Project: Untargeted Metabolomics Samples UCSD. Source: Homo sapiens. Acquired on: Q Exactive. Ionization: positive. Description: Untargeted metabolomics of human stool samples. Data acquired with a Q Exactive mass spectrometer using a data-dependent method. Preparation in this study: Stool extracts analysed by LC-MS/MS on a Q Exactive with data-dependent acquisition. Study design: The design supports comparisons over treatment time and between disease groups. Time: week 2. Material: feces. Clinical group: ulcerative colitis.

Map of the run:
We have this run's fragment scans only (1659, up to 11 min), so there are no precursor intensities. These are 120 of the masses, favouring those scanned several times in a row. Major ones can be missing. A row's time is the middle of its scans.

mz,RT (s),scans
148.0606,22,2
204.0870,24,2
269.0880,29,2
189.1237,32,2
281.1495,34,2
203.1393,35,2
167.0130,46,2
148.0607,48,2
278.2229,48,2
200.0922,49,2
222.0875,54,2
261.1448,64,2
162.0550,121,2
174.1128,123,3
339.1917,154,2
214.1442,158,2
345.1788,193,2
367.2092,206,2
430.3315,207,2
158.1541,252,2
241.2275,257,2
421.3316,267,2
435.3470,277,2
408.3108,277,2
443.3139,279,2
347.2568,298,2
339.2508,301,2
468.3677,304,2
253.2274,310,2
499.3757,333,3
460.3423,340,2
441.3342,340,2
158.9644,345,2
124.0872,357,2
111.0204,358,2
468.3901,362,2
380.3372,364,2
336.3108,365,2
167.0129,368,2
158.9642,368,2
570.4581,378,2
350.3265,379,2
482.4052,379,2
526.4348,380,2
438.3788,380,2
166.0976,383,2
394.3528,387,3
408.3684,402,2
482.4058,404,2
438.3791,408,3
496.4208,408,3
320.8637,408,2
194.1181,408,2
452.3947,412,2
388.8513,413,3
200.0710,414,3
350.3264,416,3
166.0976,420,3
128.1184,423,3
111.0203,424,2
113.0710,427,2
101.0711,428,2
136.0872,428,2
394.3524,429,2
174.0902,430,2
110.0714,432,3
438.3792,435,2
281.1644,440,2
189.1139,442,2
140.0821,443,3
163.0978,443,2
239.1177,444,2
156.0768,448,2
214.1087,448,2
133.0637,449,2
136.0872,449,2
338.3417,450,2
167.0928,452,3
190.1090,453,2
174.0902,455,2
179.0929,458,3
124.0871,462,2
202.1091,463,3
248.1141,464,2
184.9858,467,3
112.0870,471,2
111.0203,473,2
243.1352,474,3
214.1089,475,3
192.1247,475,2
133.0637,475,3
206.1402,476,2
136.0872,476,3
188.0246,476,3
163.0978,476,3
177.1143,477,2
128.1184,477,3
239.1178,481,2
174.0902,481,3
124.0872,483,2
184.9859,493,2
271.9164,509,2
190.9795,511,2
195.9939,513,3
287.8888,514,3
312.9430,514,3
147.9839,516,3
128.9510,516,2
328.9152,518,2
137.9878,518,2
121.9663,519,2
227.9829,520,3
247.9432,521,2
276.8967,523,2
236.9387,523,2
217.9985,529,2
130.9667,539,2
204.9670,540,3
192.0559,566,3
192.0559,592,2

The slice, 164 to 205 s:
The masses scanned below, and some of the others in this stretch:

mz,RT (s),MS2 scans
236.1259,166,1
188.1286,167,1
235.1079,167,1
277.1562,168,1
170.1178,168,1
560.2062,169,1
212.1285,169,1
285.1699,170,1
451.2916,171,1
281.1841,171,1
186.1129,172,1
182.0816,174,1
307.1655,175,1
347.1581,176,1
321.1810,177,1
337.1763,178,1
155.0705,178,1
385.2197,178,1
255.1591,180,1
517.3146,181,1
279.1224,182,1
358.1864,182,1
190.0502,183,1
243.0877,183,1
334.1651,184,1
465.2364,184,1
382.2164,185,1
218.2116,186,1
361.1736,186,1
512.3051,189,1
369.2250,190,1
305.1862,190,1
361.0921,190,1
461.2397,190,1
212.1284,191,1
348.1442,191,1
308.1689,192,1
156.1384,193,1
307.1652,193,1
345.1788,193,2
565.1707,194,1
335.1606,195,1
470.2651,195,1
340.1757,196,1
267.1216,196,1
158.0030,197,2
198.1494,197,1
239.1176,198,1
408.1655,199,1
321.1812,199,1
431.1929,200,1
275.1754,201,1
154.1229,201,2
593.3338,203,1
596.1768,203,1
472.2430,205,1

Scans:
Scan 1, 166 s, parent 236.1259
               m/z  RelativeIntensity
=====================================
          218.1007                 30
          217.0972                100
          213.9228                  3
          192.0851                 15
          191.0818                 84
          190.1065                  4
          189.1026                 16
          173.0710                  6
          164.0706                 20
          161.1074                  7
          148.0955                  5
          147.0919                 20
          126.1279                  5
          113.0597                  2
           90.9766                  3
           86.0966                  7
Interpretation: The ion is C11H19NNaO3+. This ion alone may not settle the call. Some main peaks are unassigned, so the spectrum may be mixed.

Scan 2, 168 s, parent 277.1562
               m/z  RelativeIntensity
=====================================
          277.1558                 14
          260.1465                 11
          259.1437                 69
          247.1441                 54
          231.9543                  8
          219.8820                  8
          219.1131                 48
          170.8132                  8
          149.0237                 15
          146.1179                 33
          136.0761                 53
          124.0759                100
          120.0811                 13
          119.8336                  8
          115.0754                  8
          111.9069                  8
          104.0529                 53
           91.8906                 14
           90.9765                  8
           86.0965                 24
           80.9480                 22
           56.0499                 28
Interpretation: Ion formula probably C15H21N2O3+.
Peak formulas, by exact mass: 56.0499 C3H6N+; 86.0965 C5H12N+; 115.0754 C6H11O2+; 120.0811 C8H10N+; 124.0759 C7H10NO+; 136.0761 C8H10NO+; 146.1179 C7H16NO2+; 149.0237 C8H5O3+; 219.1131 C12H15N2O2+; 247.1441 C14H19N2O2+; 259.1437 C15H19N2O2+; 277.1558 C15H21N2O3+ precursor

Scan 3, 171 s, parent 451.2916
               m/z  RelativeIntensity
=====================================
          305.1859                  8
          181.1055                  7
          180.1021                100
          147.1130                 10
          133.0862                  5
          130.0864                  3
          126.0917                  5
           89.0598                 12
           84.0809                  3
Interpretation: Tentative formulas, best first: C23H39N4O5+ 0.51. The first would be C23H38N4O5 as [M+H]+. Assuming C23H39N4O5+: fragments: 305.1859 C17H25N2O3+, 180.1021 C10H14NO2+, 147.1130 C6H15N2O2+, 126.0917 C7H12NO+. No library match.

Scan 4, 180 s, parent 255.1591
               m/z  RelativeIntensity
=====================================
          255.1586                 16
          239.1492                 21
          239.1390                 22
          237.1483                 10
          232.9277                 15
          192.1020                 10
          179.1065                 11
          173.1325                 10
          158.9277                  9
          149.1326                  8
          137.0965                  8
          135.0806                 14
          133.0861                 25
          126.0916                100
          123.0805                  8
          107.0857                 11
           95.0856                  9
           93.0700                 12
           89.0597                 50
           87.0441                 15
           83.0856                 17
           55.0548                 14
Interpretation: Likely formula C14H22O4 ([M+H]+, ion C14H23O4+).
Peak formulas, by exact mass: 55.0548 C4H7+; 83.0856 C6H11+; 87.0441 C4H7O2+; 93.0700 C7H9+; 95.0856 C7H11+; 107.0857 C8H11+; 123.0805 C8H11O+; 135.0806 C9H11O+; 137.0965 C9H13O+; 149.1326 C11H17+; 173.1325 C13H17+; 179.1065 C11H15O2+; 237.1483 C14H21O3+; 255.1586 C14H23O4+ precursor

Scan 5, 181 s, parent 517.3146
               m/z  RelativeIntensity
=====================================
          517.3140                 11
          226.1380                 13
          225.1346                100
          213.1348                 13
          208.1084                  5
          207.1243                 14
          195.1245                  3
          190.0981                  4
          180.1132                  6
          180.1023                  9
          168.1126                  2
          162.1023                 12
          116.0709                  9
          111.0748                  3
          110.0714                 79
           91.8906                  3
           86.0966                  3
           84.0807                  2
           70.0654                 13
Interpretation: By mass alone: 162.1023 C9H12N3+, 116.0709 C5H10NO2+, 110.0714 C5H8N3+, 70.0654 C4H8N+. Commonly read as 110.0714 (histidine immonium), though other structures fit. Formula: undetermined. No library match.

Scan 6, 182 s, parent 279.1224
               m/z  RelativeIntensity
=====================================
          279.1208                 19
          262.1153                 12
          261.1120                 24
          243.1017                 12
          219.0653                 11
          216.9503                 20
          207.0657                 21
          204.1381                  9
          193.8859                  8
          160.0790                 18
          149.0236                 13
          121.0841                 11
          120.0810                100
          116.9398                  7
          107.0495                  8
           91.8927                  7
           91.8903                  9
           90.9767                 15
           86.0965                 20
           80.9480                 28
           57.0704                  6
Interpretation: Losses from the precursor: H2O to 261.1120, 2 H2O to 243.1017. By mass alone: 120.0810 C8H10N+, 107.0495 C7H7O+, 86.0965 C5H12N+, 57.0704 C4H9+. Commonly read as 120.0810 (phenylalanine immonium), 86.0965 (leucine or isoleucine immonium), though other structures fit. Formula: undetermined. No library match.

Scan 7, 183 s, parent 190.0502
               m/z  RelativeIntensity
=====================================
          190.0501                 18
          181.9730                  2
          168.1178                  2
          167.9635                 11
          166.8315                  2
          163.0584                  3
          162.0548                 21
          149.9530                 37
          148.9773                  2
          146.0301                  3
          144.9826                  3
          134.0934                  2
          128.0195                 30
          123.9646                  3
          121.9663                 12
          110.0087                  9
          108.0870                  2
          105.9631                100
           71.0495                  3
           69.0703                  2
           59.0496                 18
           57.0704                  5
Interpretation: The ion is C10H8NO3+. This scan alone may not settle the call. Some main peaks are unassigned, so the spectrum may be mixed.

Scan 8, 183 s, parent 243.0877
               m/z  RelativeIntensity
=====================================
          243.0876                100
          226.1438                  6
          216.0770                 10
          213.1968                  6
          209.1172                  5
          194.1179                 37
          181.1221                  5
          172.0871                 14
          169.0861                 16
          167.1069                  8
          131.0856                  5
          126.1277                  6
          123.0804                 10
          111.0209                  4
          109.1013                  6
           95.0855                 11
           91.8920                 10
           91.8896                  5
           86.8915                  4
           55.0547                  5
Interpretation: Ion formula probably C12H11N4O2+.

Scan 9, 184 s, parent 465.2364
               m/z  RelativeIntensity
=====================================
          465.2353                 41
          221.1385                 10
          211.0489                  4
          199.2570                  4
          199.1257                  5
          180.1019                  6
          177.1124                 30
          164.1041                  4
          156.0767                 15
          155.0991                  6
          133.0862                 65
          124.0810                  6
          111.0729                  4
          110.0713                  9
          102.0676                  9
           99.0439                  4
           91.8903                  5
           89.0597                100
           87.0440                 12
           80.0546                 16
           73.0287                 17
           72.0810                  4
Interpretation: Likely formula C25H34N2O5 ([M+Na]+, ion C25H34N2NaO5+). This ion alone may not settle the call.
Peak formulas, by exact mass: 73.0287 C3H5O2+; 87.0440 C4H7O2+; 99.0439 C5H7O2+; 164.1041 C8H15NNaO+; 180.1019 C10H14NO2+; 211.0489 C10H8N2NaO2+; 465.2353 C25H34N2NaO5+ precursor

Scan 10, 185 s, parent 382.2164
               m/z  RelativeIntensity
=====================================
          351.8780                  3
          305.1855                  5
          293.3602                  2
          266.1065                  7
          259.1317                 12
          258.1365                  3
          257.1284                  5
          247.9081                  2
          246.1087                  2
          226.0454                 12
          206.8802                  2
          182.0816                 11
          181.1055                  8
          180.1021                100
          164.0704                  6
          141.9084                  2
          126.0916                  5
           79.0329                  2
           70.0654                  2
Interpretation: By mass alone: 126.0916 C7H12NO+. Tentative formulas, best first: C19H32N3O3S+ 0.24. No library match.

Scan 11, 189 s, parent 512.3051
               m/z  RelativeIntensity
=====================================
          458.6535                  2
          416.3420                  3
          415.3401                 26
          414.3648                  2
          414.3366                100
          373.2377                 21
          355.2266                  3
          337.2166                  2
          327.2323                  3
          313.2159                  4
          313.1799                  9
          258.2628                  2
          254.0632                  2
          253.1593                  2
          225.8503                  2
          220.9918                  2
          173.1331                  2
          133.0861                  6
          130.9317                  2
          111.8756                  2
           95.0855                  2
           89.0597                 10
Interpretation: Ion formula probably C27H46NO6S+. This scan alone may not settle the call.
Structure candidates for C27H45NO6S [M+H]+, most likely first: CC1CNC2C(C)C3C(CC4C5CCC6CC(OS(=O)(=O)O)CCC6(C)C5CCC43C)OC2(O)C1 (in silico) (0.10); none of these (0.90)
Peak formulas, by exact mass: 373.2377 C23H33O4+; 414.3366 C27H44NO2+

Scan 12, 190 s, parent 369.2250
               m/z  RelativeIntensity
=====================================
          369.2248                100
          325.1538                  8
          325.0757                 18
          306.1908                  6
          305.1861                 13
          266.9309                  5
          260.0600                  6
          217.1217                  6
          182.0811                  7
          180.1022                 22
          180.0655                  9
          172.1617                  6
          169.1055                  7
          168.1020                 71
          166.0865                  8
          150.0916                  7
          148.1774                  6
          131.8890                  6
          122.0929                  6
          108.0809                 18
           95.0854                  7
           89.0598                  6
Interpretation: The ion is C18H34NaO6+. This ion alone may not settle the call. Some main peaks are unassigned, so the spectrum may be mixed.

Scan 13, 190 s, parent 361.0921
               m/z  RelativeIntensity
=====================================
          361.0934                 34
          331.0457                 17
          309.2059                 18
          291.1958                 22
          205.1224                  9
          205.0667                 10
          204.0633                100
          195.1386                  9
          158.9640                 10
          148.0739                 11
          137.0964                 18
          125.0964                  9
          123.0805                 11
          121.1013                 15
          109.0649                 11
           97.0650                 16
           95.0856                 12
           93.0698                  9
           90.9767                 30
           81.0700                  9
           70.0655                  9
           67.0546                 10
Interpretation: Likely formula C18H16O8 ([M+H]+, ion C18H17O8+). This scan alone may not settle the call.
Structure candidates for C18H16O8 [M+H]+, most likely first: Sideritoflavone, COc1c(OC)c(O)c2c(=O)cc(-c3ccc(O)c(O)c3)oc2c1OC (0.12); none of these (0.88)
Peak formulas, by exact mass: 67.0546 C5H7+; 81.0700 C6H9+; 93.0698 C7H9+; 95.0856 C7H11+; 97.0650 C6H9O+; 109.0649 C7H9O+; 123.0805 C8H11O+; 331.0457 C16H11O8+; 361.0934 C18H17O8+ precursor

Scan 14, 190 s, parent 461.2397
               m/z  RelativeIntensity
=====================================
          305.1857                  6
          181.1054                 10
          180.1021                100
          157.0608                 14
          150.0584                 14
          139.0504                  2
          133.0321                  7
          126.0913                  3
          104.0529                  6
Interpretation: By mass alone: 157.0608 C6H9N2O3+. Tentative formulas, best first: C23H33N4O6+ 0.18. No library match.

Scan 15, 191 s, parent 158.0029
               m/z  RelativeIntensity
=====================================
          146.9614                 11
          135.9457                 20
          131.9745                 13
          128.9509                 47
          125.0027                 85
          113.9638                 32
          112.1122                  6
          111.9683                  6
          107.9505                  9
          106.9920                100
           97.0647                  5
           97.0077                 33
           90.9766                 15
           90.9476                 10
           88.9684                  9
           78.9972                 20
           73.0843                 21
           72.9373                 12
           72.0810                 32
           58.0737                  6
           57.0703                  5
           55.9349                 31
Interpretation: Formula: undetermined. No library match.

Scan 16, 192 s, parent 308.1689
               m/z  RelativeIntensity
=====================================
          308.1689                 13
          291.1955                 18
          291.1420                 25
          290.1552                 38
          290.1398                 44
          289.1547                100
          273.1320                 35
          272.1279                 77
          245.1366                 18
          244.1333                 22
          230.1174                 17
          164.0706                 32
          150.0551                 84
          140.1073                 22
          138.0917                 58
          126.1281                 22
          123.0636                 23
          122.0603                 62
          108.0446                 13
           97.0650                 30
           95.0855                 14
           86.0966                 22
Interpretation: Ion formula probably C16H23N2O4+. The selected precursor is its M+1 isotope peak.

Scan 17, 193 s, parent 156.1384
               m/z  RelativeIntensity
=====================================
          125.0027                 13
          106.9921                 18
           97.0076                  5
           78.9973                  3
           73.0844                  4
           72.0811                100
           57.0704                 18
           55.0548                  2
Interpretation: Likely formula C9H17NO ([M+H]+, ion C9H18NO+).
Peak formulas, by exact mass: 57.0704 C4H9+; 72.0811 C4H10N+

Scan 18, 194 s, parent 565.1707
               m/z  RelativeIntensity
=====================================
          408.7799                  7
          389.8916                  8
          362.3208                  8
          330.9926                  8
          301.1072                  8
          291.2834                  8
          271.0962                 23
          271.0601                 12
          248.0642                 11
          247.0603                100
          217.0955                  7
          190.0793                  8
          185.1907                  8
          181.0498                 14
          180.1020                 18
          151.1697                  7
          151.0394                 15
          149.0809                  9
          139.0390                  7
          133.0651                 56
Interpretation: Likely formula C30H28O11 ([M+H]+, ion C30H29O11+). This scan alone may not settle the call.
Peak formulas, by exact mass: 133.0651 C9H9O+; 139.0390 C7H7O3+; 149.0809 C6H13O4+; 151.0394 C8H7O3+; 181.0498 C9H9O4+; 247.0603 C13H11O5+; 271.0601 C15H11O5+; 271.0962 C16H15O4+; 301.1072 C17H17O5+

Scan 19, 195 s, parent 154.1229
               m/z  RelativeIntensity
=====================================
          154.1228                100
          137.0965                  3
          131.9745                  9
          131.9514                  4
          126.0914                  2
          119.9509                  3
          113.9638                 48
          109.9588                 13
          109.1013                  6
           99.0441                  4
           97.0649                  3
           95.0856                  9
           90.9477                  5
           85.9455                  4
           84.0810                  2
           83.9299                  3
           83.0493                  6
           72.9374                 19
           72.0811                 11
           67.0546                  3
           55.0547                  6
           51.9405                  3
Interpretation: Ion formula probably C9H16NO+.

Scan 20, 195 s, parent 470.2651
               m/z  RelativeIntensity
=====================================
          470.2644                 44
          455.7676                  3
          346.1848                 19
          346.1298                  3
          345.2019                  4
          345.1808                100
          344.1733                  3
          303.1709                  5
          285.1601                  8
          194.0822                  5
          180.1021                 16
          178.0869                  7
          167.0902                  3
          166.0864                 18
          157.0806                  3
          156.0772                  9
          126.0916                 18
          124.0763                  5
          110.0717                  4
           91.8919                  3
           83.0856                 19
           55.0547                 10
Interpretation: The ion is C26H36N3O5+. May be an in-source fragment.
Peak formulas, by exact mass: 55.0547 C4H7+; 83.0856 C6H11+; 110.0717 C5H8N3+; 124.0763 C7H10NO+; 126.0916 C7H12NO+; 156.0772 C6H10N3O2+; 166.0864 C9H12NO2+; 178.0869 C10H12NO2+; 180.1021 C10H14NO2+; 194.0822 C10H12NO3+; 285.1601 C17H21N2O2+; 303.1709 C17H23N2O3+; 345.1808 C19H25N2O4+; 470.2644 C26H36N3O5+ precursor

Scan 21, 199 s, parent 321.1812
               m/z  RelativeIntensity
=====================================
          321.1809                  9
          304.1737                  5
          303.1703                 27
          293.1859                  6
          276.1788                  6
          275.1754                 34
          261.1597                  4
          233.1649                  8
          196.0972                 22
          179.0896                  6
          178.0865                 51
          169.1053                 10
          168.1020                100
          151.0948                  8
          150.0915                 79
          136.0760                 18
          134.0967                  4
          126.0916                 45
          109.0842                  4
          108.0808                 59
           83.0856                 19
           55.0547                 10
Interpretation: Likely formula C17H24N2O4 ([M+H]+, ion C17H25N2O4+).
Peak formulas, by exact mass: 55.0547 C4H7+; 83.0856 C6H11+; 108.0808 C7H10N+; 126.0916 C7H12NO+; 134.0967 C9H12N+; 136.0760 C8H10NO+; 150.0915 C9H12NO+; 168.1020 C9H14NO2+; 178.0865 C10H12NO2+; 196.0972 C10H14NO3+; 233.1649 C14H21N2O+; 261.1597 C15H21N2O2+; 275.1754 C16H23N2O2+; 293.1859 C16H25N2O3+; 303.1703 C17H23N2O3+; 321.1809 C17H25N2O4+ precursor

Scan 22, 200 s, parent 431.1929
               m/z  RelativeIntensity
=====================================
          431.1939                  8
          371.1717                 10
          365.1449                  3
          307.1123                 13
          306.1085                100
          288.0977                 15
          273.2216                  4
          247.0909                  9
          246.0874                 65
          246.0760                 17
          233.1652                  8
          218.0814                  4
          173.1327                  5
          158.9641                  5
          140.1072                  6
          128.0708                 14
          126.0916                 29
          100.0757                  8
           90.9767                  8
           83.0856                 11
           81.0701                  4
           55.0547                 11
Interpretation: Ion formula probably C21H27N4O6+.
Peak formulas, by exact mass: 55.0547 C4H7+; 83.0856 C6H11+; 100.0757 C5H10NO+; 126.0916 C7H12NO+; 128.0708 C6H10NO2+; 140.1072 C8H14NO+; 173.1327 C13H17+; 218.0814 C12H12NO3+; 233.1652 C14H21N2O+; 246.0760 C13H12NO4+; 246.0874 C12H12N3O3+; 288.0977 C14H14N3O4+; 306.1085 C14H16N3O5+; 371.1717 C19H23N4O4+; 431.1939 C21H27N4O6+ precursor

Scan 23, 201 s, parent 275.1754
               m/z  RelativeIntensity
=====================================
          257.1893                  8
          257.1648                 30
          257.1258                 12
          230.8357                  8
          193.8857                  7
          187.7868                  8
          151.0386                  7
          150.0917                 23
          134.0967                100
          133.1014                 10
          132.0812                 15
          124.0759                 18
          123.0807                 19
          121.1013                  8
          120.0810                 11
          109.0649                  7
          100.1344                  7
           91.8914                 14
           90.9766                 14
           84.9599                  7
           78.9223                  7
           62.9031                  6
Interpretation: The ion is C16H23N2O2+.
Peak formulas, by exact mass: 109.0649 C7H9O+; 120.0810 C8H10N+; 121.1013 C9H13+; 123.0807 C8H11O+; 124.0759 C7H10NO+; 132.0812 C9H10N+; 133.1014 C10H13+; 134.0967 C9H12N+; 150.0917 C9H12NO+; 257.1648 C16H21N2O+

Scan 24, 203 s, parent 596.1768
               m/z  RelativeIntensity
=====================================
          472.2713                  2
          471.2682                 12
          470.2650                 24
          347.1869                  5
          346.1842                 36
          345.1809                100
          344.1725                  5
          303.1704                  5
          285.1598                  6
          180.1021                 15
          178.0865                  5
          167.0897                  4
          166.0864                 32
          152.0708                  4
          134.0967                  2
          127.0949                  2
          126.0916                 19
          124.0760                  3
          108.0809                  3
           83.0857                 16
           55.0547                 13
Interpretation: By mass alone: 166.0864 C9H12NO2+, 126.0916 C7H12NO+, 83.0857 C6H11+, 55.0547 C4H7+. Formula: undetermined. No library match.

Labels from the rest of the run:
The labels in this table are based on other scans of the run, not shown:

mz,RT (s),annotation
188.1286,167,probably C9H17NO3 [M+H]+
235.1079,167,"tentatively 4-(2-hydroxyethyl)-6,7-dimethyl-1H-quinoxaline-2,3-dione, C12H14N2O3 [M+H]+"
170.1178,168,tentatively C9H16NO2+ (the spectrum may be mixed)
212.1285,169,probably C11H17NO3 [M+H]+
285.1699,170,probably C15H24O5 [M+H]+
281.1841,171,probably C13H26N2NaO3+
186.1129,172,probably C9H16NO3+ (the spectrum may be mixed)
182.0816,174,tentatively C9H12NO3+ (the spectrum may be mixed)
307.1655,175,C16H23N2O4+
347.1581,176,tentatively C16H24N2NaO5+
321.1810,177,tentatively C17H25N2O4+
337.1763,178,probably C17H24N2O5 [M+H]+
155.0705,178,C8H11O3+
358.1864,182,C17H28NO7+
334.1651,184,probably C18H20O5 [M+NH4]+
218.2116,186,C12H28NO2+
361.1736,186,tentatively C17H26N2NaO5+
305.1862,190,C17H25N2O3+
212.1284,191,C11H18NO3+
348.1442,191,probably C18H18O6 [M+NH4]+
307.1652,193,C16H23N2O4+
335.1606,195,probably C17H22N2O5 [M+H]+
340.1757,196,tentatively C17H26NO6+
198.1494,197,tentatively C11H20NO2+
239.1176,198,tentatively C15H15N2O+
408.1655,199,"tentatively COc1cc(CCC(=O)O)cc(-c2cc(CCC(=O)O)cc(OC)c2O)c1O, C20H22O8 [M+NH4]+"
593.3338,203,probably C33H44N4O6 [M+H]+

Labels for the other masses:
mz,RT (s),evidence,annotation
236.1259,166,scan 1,probably C11H19NNaO3+ (the spectrum may be mixed)
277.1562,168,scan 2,tentatively C15H21N2O3+
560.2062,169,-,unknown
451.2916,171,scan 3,unknown
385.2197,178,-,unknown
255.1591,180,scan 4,probably C14H22O4 [M+H]+
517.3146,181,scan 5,unknown
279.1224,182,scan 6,unknown
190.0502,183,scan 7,probably C10H8NO3+ (the spectrum may be mixed)
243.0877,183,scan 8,tentatively C12H11N4O2+
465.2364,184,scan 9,probably C25H34N2O5 [M+Na]+
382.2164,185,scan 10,unknown
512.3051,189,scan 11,tentatively C27H46NO6S+
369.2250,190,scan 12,probably C18H34NaO6+ (the spectrum may be mixed)
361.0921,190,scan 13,probably C18H16O8 [M+H]+
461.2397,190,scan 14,unknown
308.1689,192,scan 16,perhaps an isotope peak of C16H23N2O4+
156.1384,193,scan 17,probably C9H17NO [M+H]+
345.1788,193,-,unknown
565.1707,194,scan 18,probably C30H28O11 [M+H]+
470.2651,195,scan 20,probably C26H36N3O5+
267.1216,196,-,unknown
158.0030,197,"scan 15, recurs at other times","unknown (perhaps background, or a peak's tail)"
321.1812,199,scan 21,probably C17H24N2O4 [M+H]+
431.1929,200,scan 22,tentatively C21H27N4O6+
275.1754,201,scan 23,C16H23N2O2+
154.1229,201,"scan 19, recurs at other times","tentatively C9H16NO+ (perhaps background, or a peak's tail)"
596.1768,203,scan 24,unknown
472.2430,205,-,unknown